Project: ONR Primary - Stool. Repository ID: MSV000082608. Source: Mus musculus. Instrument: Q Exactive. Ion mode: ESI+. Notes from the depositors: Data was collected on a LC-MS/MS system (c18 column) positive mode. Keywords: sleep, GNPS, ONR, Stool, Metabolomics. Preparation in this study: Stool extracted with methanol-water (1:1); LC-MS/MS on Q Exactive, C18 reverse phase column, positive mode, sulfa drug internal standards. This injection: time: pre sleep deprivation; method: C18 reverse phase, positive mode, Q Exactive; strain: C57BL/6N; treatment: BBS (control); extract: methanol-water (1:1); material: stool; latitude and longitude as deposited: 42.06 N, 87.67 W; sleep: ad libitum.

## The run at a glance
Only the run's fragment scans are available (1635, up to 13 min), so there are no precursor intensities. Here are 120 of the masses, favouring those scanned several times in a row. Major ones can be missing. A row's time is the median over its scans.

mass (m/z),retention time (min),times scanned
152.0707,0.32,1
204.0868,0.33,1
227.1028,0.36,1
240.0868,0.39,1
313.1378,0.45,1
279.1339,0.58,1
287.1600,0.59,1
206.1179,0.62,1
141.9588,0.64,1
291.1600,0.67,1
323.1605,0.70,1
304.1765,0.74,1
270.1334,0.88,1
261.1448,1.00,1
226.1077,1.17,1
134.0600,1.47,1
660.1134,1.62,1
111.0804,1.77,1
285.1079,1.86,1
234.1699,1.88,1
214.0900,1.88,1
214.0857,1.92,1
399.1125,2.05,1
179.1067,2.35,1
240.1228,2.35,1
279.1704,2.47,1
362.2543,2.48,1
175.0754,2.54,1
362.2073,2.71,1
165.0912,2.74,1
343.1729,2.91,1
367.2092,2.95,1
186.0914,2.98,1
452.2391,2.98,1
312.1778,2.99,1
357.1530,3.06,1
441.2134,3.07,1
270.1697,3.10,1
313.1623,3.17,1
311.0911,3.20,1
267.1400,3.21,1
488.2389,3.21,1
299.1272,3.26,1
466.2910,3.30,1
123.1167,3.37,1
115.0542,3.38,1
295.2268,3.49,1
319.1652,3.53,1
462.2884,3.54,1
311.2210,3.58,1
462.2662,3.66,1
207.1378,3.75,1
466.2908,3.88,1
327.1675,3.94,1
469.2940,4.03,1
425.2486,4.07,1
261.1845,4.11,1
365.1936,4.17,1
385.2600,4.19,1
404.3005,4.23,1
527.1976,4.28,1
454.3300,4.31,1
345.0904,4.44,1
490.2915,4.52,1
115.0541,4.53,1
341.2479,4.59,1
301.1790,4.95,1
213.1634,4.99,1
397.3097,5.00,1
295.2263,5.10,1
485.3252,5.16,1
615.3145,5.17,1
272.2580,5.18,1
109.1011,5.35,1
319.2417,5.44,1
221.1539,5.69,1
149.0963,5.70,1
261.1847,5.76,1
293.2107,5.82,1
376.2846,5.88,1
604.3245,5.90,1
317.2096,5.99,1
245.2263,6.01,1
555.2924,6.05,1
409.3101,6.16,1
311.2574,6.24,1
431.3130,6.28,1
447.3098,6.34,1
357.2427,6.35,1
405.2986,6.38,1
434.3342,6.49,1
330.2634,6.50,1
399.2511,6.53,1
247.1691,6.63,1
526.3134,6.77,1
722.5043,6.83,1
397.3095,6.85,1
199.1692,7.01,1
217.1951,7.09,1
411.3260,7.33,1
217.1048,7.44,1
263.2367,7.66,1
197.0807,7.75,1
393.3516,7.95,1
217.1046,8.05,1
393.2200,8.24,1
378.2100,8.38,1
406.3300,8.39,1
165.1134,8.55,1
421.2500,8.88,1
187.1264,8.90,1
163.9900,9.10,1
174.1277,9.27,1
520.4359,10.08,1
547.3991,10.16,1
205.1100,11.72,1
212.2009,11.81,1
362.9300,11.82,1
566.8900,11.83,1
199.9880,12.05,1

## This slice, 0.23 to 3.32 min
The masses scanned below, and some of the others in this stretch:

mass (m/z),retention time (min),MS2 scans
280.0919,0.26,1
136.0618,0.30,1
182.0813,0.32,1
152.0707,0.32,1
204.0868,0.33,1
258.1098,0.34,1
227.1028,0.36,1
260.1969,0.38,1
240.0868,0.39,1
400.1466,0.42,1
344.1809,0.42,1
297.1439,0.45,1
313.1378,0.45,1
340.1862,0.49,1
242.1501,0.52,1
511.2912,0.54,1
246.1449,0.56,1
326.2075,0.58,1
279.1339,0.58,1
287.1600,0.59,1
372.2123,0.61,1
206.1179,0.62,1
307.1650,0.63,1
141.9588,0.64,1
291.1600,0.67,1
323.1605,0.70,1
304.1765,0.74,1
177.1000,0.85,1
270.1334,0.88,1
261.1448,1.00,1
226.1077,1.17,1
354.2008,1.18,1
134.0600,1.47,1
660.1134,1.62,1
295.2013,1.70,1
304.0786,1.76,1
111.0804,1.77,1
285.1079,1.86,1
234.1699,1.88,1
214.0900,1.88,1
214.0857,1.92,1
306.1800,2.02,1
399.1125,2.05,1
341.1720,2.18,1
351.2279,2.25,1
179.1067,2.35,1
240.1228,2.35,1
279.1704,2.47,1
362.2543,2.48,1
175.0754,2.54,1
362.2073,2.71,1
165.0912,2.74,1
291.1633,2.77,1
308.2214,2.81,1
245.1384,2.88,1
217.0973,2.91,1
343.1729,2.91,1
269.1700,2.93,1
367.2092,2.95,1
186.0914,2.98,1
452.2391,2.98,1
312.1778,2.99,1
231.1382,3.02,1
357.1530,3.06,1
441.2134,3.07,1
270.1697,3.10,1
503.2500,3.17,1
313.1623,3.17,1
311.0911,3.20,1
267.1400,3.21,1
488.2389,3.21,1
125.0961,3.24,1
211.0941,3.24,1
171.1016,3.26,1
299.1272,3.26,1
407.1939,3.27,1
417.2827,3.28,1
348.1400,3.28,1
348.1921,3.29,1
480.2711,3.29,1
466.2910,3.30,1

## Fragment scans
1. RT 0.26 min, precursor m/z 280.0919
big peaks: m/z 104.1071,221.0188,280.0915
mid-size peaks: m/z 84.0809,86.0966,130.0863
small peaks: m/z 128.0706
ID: Glycero-3-phosphocholine, C[N+](C)(C)CCOP(=O)([O-])OCC(O)CO; C8H20NO6P, [M+Na]+. No standard was run. Estimated probability 0.96.
Peaks:
  280.0915 C8H20NNaO6P+ (precursor)
  221.0188 C5H11NaO6P+ from *CCOP(=O)([O-])OCC(O)CO
  130.0863 C6H12NO2+
  128.0706 C6H10NO2+
  104.1071 C5H14NO+ choline
  86.0966 C5H12N+
  84.0809 C5H10N+
Structure candidates for C8H20NO6P [M+Na]+, most likely first:
  Glycero-3-phosphocholine, C[N+](C)(C)CCOP(=O)([O-])OCC(O)CO, p=0.96
  other, p=0.04

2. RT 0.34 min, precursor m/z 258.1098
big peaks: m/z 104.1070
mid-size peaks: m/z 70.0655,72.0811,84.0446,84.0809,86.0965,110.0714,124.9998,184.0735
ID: Elutes with scan 1, and the two masses fit one molecule, C8H20NO6P, as [M+Na]+ there and [M+H]+ here. So this ion is probably C8H21NO6P+.
Peaks:
  184.0735 C5H15NO4P+ loss of C3H6O2
  124.9998 C2H6O4P+
  104.1070 C5H14NO+
  86.0965 C5H12N+
  84.0809 C5H10N+
  84.0446 C4H6NO+
  72.0811 C4H10N+
  70.0655 C4H8N+

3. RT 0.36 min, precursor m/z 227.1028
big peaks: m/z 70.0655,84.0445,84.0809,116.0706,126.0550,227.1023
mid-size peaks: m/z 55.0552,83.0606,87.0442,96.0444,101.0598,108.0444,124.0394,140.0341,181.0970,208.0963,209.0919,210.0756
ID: Ion C10H15N2O4+, likely [M+H]+ of C10H14N2O4; structure open. Estimated probability 0.82.
Peaks:
  227.1023 C10H15N2O4+ (precursor)
  210.0756 C10H12NO4+ loss of NH3
  209.0919 C10H13N2O3+ loss of H2O
  181.0970 C9H13N2O2+ loss of CH2O2
  140.0341 C6H6NO3+ loss of C4H9NO
  126.0550 C6H8NO2+
  124.0394 C6H6NO2+
  116.0706 C5H10NO2+
  108.0444 C6H6NO+
  101.0598 C5H9O2+
  96.0444 C5H6NO+
  87.0442 C4H7O2+
  84.0809 C5H10N+
  84.0445 C4H6NO+
  83.0606 C4H7N2+
  70.0655 C4H8N+

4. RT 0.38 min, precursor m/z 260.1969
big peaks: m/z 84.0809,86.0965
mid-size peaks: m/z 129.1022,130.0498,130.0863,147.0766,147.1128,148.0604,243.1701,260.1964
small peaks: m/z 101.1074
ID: Ion C12H26N3O3+, likely [M+H]+ of C12H25N3O3; structure open. Estimated probability 0.97.
Peaks:
  260.1964 C12H26N3O3+ (precursor)
  243.1701 C12H23N2O3+ loss of NH3
  147.1128 C6H15N2O2+
  147.0766 C5H11N2O3+
  130.0863 C6H12NO2+
  130.0498 C5H8NO3+
  129.1022 C6H13N2O+
  101.1074 C5H13N2+
  86.0965 C5H12N+
  84.0809 C5H10N+
Structure candidates for C12H25N3O3 [M+H]+, most likely first:
  isoleucyl-lysine, CCC(C)C(N)C(=O)NC(CCCCN)C(=O)O, p=0.17
  leucyllysine, CC(C)CC(N)C(=O)NC(CCCCN)C(=O)O, p=0.10
  H-Lys-Leu-OH, CC(C)CC(NC(=O)C(N)CCCCN)C(=O)O, p=0.04
  Lysyl-Isoleucine, CCC(C)C(NC(=O)C(N)CCCCN)C(=O)O, p=0.04
  other, p=0.65

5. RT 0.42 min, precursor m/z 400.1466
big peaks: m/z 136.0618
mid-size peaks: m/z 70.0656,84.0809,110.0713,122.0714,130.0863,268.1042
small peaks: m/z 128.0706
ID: Ion C15H22N5O8+, likely [M+H]+ of C15H21N5O8; structure open. Estimated probability 0.95. Likely class: Purine nucleosides.
Peaks:
  268.1042 C10H14N5O4+
  136.0618 C5H6N5+
  130.0863 C6H12NO2+
  128.0706 C6H10NO2+
  122.0714 C6H8N3+
  110.0713 C5H8N3+
  84.0809 C5H10N+
  70.0656 C4H8N+
Structure candidates for C15H21N5O8 [M+H]+, most likely first:
  Nc1ncnc2c1ncn2C1OC(COC2OC(CO)C(O)C2O)C(O)C1O, p=0.16
  Nc1ncnc2c1ncn2C1OC(CO)C(O)C1OC1OC(CO)C(O)C1O, p=0.12
  OCC1OC(Nc2ncnc3c2ncn3C2OC(CO)C(O)C2O)C(O)C1O, p=0.12
  Nc1ncnc2c1ncn2C1OC(CO)C(OC2OC(CO)C(O)C2O)C1O, p=0.05
  N=c1c2ncn(C3OC(CO)C(O)C3O)c2ncn1C1OC(CO)C(O)C1O, p=0.03
  other, p=0.52

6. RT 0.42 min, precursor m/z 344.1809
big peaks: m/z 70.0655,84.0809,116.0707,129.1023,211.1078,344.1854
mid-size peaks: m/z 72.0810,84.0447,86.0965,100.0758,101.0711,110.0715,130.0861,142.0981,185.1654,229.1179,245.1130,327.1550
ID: Ion C15H26N3O6+, likely [M+H]+ of C15H25N3O6; structure open. Estimated probability 0.71.
Peaks:
  344.1854 C15H26N3O6+ (precursor)
  327.1550 C15H23N2O6+ loss of NH3
  245.1130 C10H17N2O5+ loss of C5H9NO
  229.1179 C10H17N2O4+
  211.1078 C10H15N2O3+
  185.1654 C10H21N2O+
  142.0981 C6H12N3O+
  130.0861 C6H12NO2+
  129.1023 C6H13N2O+
  116.0707 C5H10NO2+
  110.0715 C5H8N3+
  101.0711 C4H9N2O+
  100.0758 C5H10NO+
  86.0965 C5H12N+
  84.0809 C5H10N+
  84.0447 C4H6NO+
  72.0810 C4H10N+
  70.0655 C4H8N+

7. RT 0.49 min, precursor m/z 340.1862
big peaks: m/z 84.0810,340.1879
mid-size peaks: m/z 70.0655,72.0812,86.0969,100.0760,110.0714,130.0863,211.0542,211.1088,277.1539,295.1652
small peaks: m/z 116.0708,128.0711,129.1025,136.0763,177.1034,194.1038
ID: Tentative composition C16H26N3O5+. Estimated probability 0.83.
Peaks:
  340.1879 C16H26N3O5+ (precursor)
  295.1652 C15H23N2O4+ loss of CH3NO
  277.1539 C15H21N2O3+ loss of CH5NO2
  211.1088 C10H15N2O3+
  136.0763 C8H10NO+
  130.0863 C6H12NO2+
  129.1025 C6H13N2O+
  128.0711 C6H10NO2+
  116.0708 C5H10NO2+
  110.0714 C5H8N3+
  100.0760 C5H10NO+
  86.0969 C5H12N+
  84.0810 C5H10N+
  72.0812 C4H10N+
  70.0655 C4H8N+

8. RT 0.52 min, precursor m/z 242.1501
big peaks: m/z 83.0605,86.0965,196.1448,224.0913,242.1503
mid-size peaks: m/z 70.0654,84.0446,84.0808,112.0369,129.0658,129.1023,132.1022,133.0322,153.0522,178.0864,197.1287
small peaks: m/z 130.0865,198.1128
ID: Composition C11H20N3O3+; not identified further. Estimated probability 0.99.
Peaks:
  242.1503 C11H20N3O3+ (precursor)
  198.1128 C10H16NO3+ loss of CH4N2
  197.1287 C10H17N2O2+ loss of CH3NO
  196.1448 C10H18N3O+ loss of CH2O2
  178.0864 C10H12NO2+
  132.1022 C6H14NO2+
  130.0865 C6H12NO2+
  129.1023 C6H13N2O+
  129.0658 C5H9N2O2+
  86.0965 C5H12N+
  84.0808 C5H10N+
  84.0446 C4H6NO+
  83.0605 C4H7N2+
  70.0654 C4H8N+
Structure candidates, most likely first:
  Gln-Leu, CC(C)CC(NC(=O)C(N)CCC(N)=O)C(=O)O as [M+H-H2O]+, p=0.08
  CC(C)CC1NC(=O)C(CCC(N)=O)NC1=O as [M+H]+, p=0.06
  Gln-Ile, CCC(C)C(NC(=O)C(N)CCC(N)=O)C(=O)O as [M+H-H2O]+, p=0.03
  other, p=0.83

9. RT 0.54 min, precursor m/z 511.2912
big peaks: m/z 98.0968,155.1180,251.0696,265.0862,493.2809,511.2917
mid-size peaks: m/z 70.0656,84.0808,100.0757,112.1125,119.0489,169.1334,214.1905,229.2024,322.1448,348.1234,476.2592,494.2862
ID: Ion C28H39N4O5+, likely [M+H]+ of C28H38N4O5; structure open. Estimated probability 0.96.
Peaks:
  511.2917 C28H39N4O5+ (precursor)
  493.2809 C28H37N4O4+ loss of H2O
  322.1448 C20H20NO3+
  265.0862 C17H13O3+
  251.0696 C16H11O3+
  229.2024 C11H25N4O+
  214.1905 C11H24N3O+
  169.1334 C9H17N2O+
  155.1180 C8H15N2O+
  119.0489 C8H7O+
  112.1125 C7H14N+
  100.0757 C5H10NO+
  98.0968 C6H12N+
  84.0808 C5H10N+
  70.0656 C4H8N+

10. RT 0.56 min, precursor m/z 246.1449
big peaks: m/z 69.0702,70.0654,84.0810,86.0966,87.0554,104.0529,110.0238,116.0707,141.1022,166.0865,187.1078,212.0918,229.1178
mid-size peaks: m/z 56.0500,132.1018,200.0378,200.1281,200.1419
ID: Ion C10H20N3O4+, likely [M+H]+ of C10H19N3O4; structure open. Estimated probability 0.95.
Peaks:
  229.1178 C10H17N2O4+ loss of NH3
  187.1078 C8H15N2O3+ loss of C2H5NO
  166.0865 C9H12NO2+
  141.1022 C7H13N2O+
  132.1018 C6H14NO2+
  116.0707 C5H10NO2+
  110.0238 C5H4NO2+
  87.0554 C3H7N2O+
  86.0966 C5H12N+
  84.0810 C5H10N+
  70.0654 C4H8N+
  69.0702 C5H9+
  56.0500 C3H6N+
Structure candidates for C10H19N3O4 [M+H]+, most likely first:
  Asparaginyl-Isoleucine, CCC(C)C(NC(=O)C(N)CC(N)=O)C(=O)O, p=0.18
  Asn-Leu, CC(C)CC(NC(=O)C(N)CC(N)=O)C(=O)O, p=0.04
  other, p=0.78

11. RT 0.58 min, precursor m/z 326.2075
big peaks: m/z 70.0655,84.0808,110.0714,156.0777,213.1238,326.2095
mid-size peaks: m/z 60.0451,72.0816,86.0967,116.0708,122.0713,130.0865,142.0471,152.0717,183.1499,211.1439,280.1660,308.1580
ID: Ion C16H28N3O4+, likely [M+H]+ of C16H27N3O4; structure open. Estimated probability 0.98.
Peaks:
  326.2095 C16H28N3O4+ (precursor)
  280.1660 C14H22N3O3+ loss of C2H6O
  213.1238 C10H17N2O3+
  211.1439 C11H19N2O2+
  183.1499 C10H19N2O+
  156.0777 C6H10N3O2+
  130.0865 C6H12NO2+
  122.0713 C6H8N3+
  116.0708 C5H10NO2+
  110.0714 C5H8N3+
  86.0967 C5H12N+
  84.0808 C5H10N+
  72.0816 C4H10N+
  70.0655 C4H8N+
  60.0451 C2H6NO+
Structure candidates for C16H27N3O4 [M+H]+, most likely first:
  Ile-Pro-Pro, CCC(C)C(N)C(=O)N1CCCC1C(=O)N1CCCC1C(=O)O, p=0.15
  Leu-Pro-Pro, CC(C)CC(N)C(=O)N1CCCC1C(=O)N1CCCC1C(=O)O, p=0.13
  other, p=0.72

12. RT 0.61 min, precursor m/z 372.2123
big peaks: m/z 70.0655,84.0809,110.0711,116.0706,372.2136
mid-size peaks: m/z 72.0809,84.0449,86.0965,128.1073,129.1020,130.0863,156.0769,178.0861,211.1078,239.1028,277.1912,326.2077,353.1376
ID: Composition C17H30N3O6+; not identified further. Estimated probability 0.95. Likely class: Carboxylic acids and derivatives.
Peaks:
  372.2136 C17H30N3O6+ (precursor)
  326.2077 C16H28N3O4+ loss of CH2O2
  277.1912 C16H25N2O2+ loss of CH5NO4
  239.1028 C11H15N2O4+
  211.1078 C10H15N2O3+
  178.0861 C10H12NO2+
  156.0769 C6H10N3O2+
  130.0863 C6H12NO2+
  129.1020 C6H13N2O+
  128.1073 C7H14NO+
  116.0706 C5H10NO2+
  110.0711 C5H8N3+
  86.0965 C5H12N+
  84.0809 C5H10N+
  84.0449 C4H6NO+
  72.0809 C4H10N+
  70.0655 C4H8N+

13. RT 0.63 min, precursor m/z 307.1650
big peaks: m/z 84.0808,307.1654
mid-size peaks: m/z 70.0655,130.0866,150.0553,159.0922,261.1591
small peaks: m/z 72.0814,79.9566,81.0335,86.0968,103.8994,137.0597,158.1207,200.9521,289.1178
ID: Tentative composition C16H23N2O4+. Estimated probability 0.84.
Peaks:
  307.1654 C16H23N2O4+ (precursor)
  261.1591 C15H21N2O2+ loss of CH2O2
  159.0922 C10H11N2+
  150.0553 C8H8NO2+
  137.0597 C8H9O2+
  130.0866 C6H12NO2+
  86.0968 C5H12N+
  84.0808 C5H10N+
  81.0335 C5H5O+
  72.0814 C4H10N+
  70.0655 C4H8N+

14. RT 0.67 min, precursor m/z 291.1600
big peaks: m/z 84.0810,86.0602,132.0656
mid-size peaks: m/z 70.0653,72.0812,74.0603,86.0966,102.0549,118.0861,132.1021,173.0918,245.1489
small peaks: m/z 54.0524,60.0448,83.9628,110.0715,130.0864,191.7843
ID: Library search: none. No formula scored well. Small ions: 132.1021 C6H14NO2+, 118.0861 C5H12NO2+, 102.0549 C4H8NO2+, 86.0966 C5H12N+, 86.0602 C4H8NO+, 84.0810 C5H10N+, 74.0603 C3H8NO+, 72.0812 C4H10N+, 70.0653 C4H8N+. Possible markers: 86.0966 (leucine or isoleucine immonium), 84.0810 (lysine or pipecolate immonium).

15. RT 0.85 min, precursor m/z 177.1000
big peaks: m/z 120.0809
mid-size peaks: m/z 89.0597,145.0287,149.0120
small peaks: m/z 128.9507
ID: Ion C10H13N2O+, likely [M+H]+ of C10H12N2O; structure open. Estimated probability 0.85.
Peaks:
  120.0809 C8H10N+ loss of C2H3NO

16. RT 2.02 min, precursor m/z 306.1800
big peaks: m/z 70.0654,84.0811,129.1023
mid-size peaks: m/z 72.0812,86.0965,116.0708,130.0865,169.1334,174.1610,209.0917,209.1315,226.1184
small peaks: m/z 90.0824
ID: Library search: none. Tentative formulas, best first: C16H24N3O3+ 0.29. Small ions: 130.0865 C6H12NO2+, 129.1023 C6H13N2O+, 116.0708 C5H10NO2+, 86.0965 C5H12N+, 84.0811 C5H10N+, 72.0812 C4H10N+, 70.0654 C4H8N+. Possible markers: 84.0811 (lysine or pipecolate immonium), 70.0654 (proline immonium).

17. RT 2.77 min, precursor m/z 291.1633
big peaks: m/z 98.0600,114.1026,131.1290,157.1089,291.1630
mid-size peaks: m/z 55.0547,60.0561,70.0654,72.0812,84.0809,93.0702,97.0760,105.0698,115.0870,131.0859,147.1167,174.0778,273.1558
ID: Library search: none. No formula scored well. Small ions: 147.1167 C11H15+, 131.1290 C5H15N4+, 131.0859 C10H11+, 114.1026 C5H12N3+, 105.0698 C8H9+, 97.0760 C5H9N2+, 93.0702 C7H9+, 84.0809 C5H10N+, 72.0812 C4H10N+, 70.0654 C4H8N+, 55.0547 C4H7+. Possible markers: 84.0809 (lysine or pipecolate immonium), 70.0654 (proline immonium).

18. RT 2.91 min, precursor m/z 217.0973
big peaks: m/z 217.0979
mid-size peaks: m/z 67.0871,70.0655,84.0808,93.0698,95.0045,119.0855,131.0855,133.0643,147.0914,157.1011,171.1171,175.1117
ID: Tentative composition C12H13N2O2+. Another ion of the same compound would help confirm this.

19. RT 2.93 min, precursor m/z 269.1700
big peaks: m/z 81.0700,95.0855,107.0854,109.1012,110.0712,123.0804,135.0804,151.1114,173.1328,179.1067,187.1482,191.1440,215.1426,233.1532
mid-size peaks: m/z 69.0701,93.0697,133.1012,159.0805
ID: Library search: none. No formula scored well. Small ions: 135.0804 C9H11O+, 133.1012 C10H13+, 123.0804 C8H11O+, 110.0712 C5H8N3+, 109.1012 C8H13+, 107.0854 C8H11+, 95.0855 C7H11+, 93.0697 C7H9+, 81.0700 C6H9+, 69.0701 C5H9+. Possible markers: 110.0712 (histidine immonium).

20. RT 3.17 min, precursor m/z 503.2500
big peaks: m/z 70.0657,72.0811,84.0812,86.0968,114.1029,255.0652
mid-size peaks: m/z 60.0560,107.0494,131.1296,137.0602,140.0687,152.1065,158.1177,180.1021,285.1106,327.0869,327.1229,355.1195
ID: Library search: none. Tentative formulas, best first: C25H35N4O7+ 0.09. Small ions: 158.1177 C8H16NO2+, 137.0602 C8H9O2+, 131.1296 C5H15N4+, 107.0494 C7H7O+, 86.0968 C5H12N+, 84.0812 C5H10N+, 72.0811 C4H10N+, 70.0657 C4H8N+. Possible markers: 86.0968 (leucine or isoleucine immonium), 84.0812 (lysine or pipecolate immonium), 70.0657 (proline immonium).

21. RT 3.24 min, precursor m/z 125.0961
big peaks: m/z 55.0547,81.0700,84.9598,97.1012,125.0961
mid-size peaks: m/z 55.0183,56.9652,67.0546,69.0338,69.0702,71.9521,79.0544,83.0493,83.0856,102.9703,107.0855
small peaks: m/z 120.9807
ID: Ion C8H13O+, likely [M+H]+ of C8H12O; structure open. Estimated probability 0.78.
Peaks:
  125.0961 C8H13O+ (precursor)
  107.0855 C8H11+ loss of H2O
  97.1012 C7H13+ loss of CO
  83.0856 C6H11+ loss of C2H2O
  83.0493 C5H7O+ loss of C3H6
  81.0700 C6H9+ loss of C2H4O
  79.0544 C6H7+ loss of C2H6O
  69.0702 C5H9+ loss of C3H4O
  69.0338 C4H5O+ loss of C4H8
  67.0546 C5H7+ loss of C3H6O
  55.0547 C4H7+ loss of C4H6O
  55.0183 C3H3O+ loss of C5H10

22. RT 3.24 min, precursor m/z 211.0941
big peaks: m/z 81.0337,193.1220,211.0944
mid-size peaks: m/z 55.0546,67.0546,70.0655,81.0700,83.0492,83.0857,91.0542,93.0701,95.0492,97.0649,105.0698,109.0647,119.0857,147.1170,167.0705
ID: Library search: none. No formula scored well. Small ions: 97.0649 C6H9O+, 83.0857 C6H11+, 83.0492 C5H7O+, 81.0700 C6H9+, 70.0655 C4H8N+, 67.0546 C5H7+, 55.0546 C4H7+. Possible markers: 70.0655 (proline immonium).

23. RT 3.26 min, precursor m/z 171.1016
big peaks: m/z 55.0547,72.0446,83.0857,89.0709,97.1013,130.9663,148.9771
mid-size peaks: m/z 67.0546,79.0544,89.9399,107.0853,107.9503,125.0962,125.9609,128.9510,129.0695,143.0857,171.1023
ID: Composition C9H15O3+; not identified further. A better scan would help confirm this.

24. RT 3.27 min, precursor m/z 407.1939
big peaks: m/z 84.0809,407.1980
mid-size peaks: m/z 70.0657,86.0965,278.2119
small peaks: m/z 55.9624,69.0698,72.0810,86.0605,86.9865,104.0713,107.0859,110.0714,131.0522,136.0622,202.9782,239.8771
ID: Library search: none. No formula scored well. Small ions: 110.0714 C5H8N3+, 107.0859 C8H11+, 104.0713 C4H10NO2+, 86.0965 C5H12N+, 86.0605 C4H8NO+, 84.0809 C5H10N+, 72.0810 C4H10N+, 70.0657 C4H8N+, 69.0698 C5H9+. Possible markers: 110.0714 (histidine immonium), 86.0965 (leucine or isoleucine immonium), 84.0809 (lysine or pipecolate immonium).

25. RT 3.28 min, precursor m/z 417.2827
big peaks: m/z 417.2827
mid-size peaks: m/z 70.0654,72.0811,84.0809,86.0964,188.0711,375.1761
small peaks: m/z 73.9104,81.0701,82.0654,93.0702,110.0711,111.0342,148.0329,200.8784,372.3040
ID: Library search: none. No formula scored well. Small ions: 110.0711 C5H8N3+, 93.0702 C7H9+, 86.0964 C5H12N+, 84.0809 C5H10N+, 82.0654 C5H8N+, 81.0701 C6H9+, 72.0811 C4H10N+, 70.0654 C4H8N+. Possible markers: 110.0711 (histidine immonium), 86.0964 (leucine or isoleucine immonium), 84.0809 (lysine or pipecolate immonium).

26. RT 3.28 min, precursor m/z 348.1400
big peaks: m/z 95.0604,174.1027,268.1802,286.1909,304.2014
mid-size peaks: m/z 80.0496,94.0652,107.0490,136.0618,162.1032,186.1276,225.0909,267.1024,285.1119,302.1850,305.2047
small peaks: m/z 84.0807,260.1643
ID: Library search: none. No formula scored well. Small ions: 136.0618 C5H6N5+, 95.0604 C5H7N2+, 94.0652 C6H8N+, 80.0496 C5H6N+.

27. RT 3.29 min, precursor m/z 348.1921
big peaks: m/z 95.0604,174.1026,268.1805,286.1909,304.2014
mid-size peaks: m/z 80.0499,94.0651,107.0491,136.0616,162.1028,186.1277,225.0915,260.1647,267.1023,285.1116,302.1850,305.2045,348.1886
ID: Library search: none. Tentative formulas, best first: C18H26N3O4+ 0.85. Top candidate: [M+H]+ of C18H25N3O4. Assuming C18H26N3O4+: peaks explained: 304.2014 C17H26N3O2+, 302.1850 C17H24N3O2+, 286.1909 C17H24N3O+, 268.1805 C17H22N3+, 260.1647 C16H22NO2+, 225.0915 C15H13O2+, 186.1277 C13H16N+, 174.1026 C10H12N3+, 162.1028 C9H12N3+, 107.0491 C7H7O+, 95.0604 C5H7N2+, 94.0651 C6H8N+, 80.0499 C5H6N+. Mass differences fit CO2 to 304.2014.

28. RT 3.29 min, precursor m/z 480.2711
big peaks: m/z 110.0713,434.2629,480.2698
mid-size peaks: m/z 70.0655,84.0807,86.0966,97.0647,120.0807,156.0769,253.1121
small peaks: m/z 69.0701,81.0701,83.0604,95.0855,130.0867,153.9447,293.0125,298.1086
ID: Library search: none. Tentative formulas, best first: C24H38N3O7+ 0.31. Small ions: 156.0769 C6H10N3O2+, 130.0867 C6H12NO2+, 120.0807 C8H10N+, 110.0713 C5H8N3+, 95.0855 C7H11+, 86.0966 C5H12N+, 84.0807 C5H10N+, 83.0604 C4H7N2+, 81.0701 C6H9+, 70.0655 C4H8N+, 69.0701 C5H9+. Possible markers: 120.0807 (phenylalanine immonium), 110.0713 (histidine immonium), 86.0966 (leucine or isoleucine immonium).

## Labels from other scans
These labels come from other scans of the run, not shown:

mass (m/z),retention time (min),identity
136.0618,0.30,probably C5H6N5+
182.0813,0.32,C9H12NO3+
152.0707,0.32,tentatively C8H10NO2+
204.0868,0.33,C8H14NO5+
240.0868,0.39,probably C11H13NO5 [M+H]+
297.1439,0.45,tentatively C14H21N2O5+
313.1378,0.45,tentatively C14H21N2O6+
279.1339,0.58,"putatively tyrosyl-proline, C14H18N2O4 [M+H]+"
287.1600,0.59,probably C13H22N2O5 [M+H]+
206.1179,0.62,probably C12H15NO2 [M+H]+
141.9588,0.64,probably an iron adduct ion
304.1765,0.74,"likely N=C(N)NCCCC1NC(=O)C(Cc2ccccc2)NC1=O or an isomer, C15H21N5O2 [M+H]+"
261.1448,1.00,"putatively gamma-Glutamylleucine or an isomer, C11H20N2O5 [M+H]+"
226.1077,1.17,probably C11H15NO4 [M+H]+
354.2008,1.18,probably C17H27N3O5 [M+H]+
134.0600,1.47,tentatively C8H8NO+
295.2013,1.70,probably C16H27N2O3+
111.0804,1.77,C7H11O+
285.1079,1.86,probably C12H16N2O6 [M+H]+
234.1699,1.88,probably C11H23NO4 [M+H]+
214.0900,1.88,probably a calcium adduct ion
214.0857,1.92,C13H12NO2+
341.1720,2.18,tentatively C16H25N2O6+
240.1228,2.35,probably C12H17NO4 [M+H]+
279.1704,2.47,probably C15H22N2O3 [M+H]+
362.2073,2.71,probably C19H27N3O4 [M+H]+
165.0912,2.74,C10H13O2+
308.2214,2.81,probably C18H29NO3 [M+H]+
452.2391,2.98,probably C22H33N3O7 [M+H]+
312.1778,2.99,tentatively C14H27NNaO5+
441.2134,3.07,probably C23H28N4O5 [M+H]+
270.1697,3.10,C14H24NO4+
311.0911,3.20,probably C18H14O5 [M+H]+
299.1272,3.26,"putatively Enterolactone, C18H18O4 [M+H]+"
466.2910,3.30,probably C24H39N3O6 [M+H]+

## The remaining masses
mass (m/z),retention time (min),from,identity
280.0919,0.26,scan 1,"Glycero-3-phosphocholine, C8H20NO6P [M+Na]+"
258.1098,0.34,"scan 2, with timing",probably [M+H]+ of the molecule that gives 280.0919 (Glycero-3-phosphocholine)
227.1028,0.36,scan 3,probably C10H14N2O4 [M+H]+
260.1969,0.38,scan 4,probably C12H25N3O3 [M+H]+
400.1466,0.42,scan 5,probably C15H21N5O8 [M+H]+
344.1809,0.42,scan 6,probably C15H25N3O6 [M+H]+
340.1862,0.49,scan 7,tentatively C16H26N3O5+
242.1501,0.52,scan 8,C11H20N3O3+
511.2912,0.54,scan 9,probably C28H38N4O5 [M+H]+
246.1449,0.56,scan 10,probably C10H19N3O4 [M+H]+
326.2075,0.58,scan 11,probably C16H27N3O4 [M+H]+
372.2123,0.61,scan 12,C17H30N3O6+
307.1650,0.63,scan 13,tentatively C16H23N2O4+
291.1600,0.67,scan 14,unassigned
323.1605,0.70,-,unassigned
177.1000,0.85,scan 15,probably C10H12N2O [M+H]+
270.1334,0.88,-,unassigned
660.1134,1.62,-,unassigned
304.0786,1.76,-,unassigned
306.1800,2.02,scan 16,unassigned
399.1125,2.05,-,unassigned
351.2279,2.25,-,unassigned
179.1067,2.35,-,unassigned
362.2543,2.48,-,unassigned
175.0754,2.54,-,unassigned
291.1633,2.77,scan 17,unassigned
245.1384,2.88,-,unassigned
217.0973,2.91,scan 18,tentatively C12H13N2O2+
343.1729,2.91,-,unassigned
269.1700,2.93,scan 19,unassigned
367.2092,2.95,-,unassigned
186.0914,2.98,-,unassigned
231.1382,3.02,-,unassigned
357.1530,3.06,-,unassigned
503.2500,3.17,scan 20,unassigned
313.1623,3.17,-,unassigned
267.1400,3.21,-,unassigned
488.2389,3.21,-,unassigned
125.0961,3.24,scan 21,probably C8H12O [M+H]+
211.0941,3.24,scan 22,unassigned
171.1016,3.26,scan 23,probably C9H15O3+
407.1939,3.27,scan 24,unassigned
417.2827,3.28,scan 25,unassigned
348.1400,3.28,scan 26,unassigned
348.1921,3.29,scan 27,unassigned
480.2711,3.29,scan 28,unassigned

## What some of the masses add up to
- At 0.26 min, 2 masses probably come from one molecule, Glycero-3-phosphocholine (C8H20NO6P): 280.0919 [M+Na]+ and 258.1098 [M+H]+.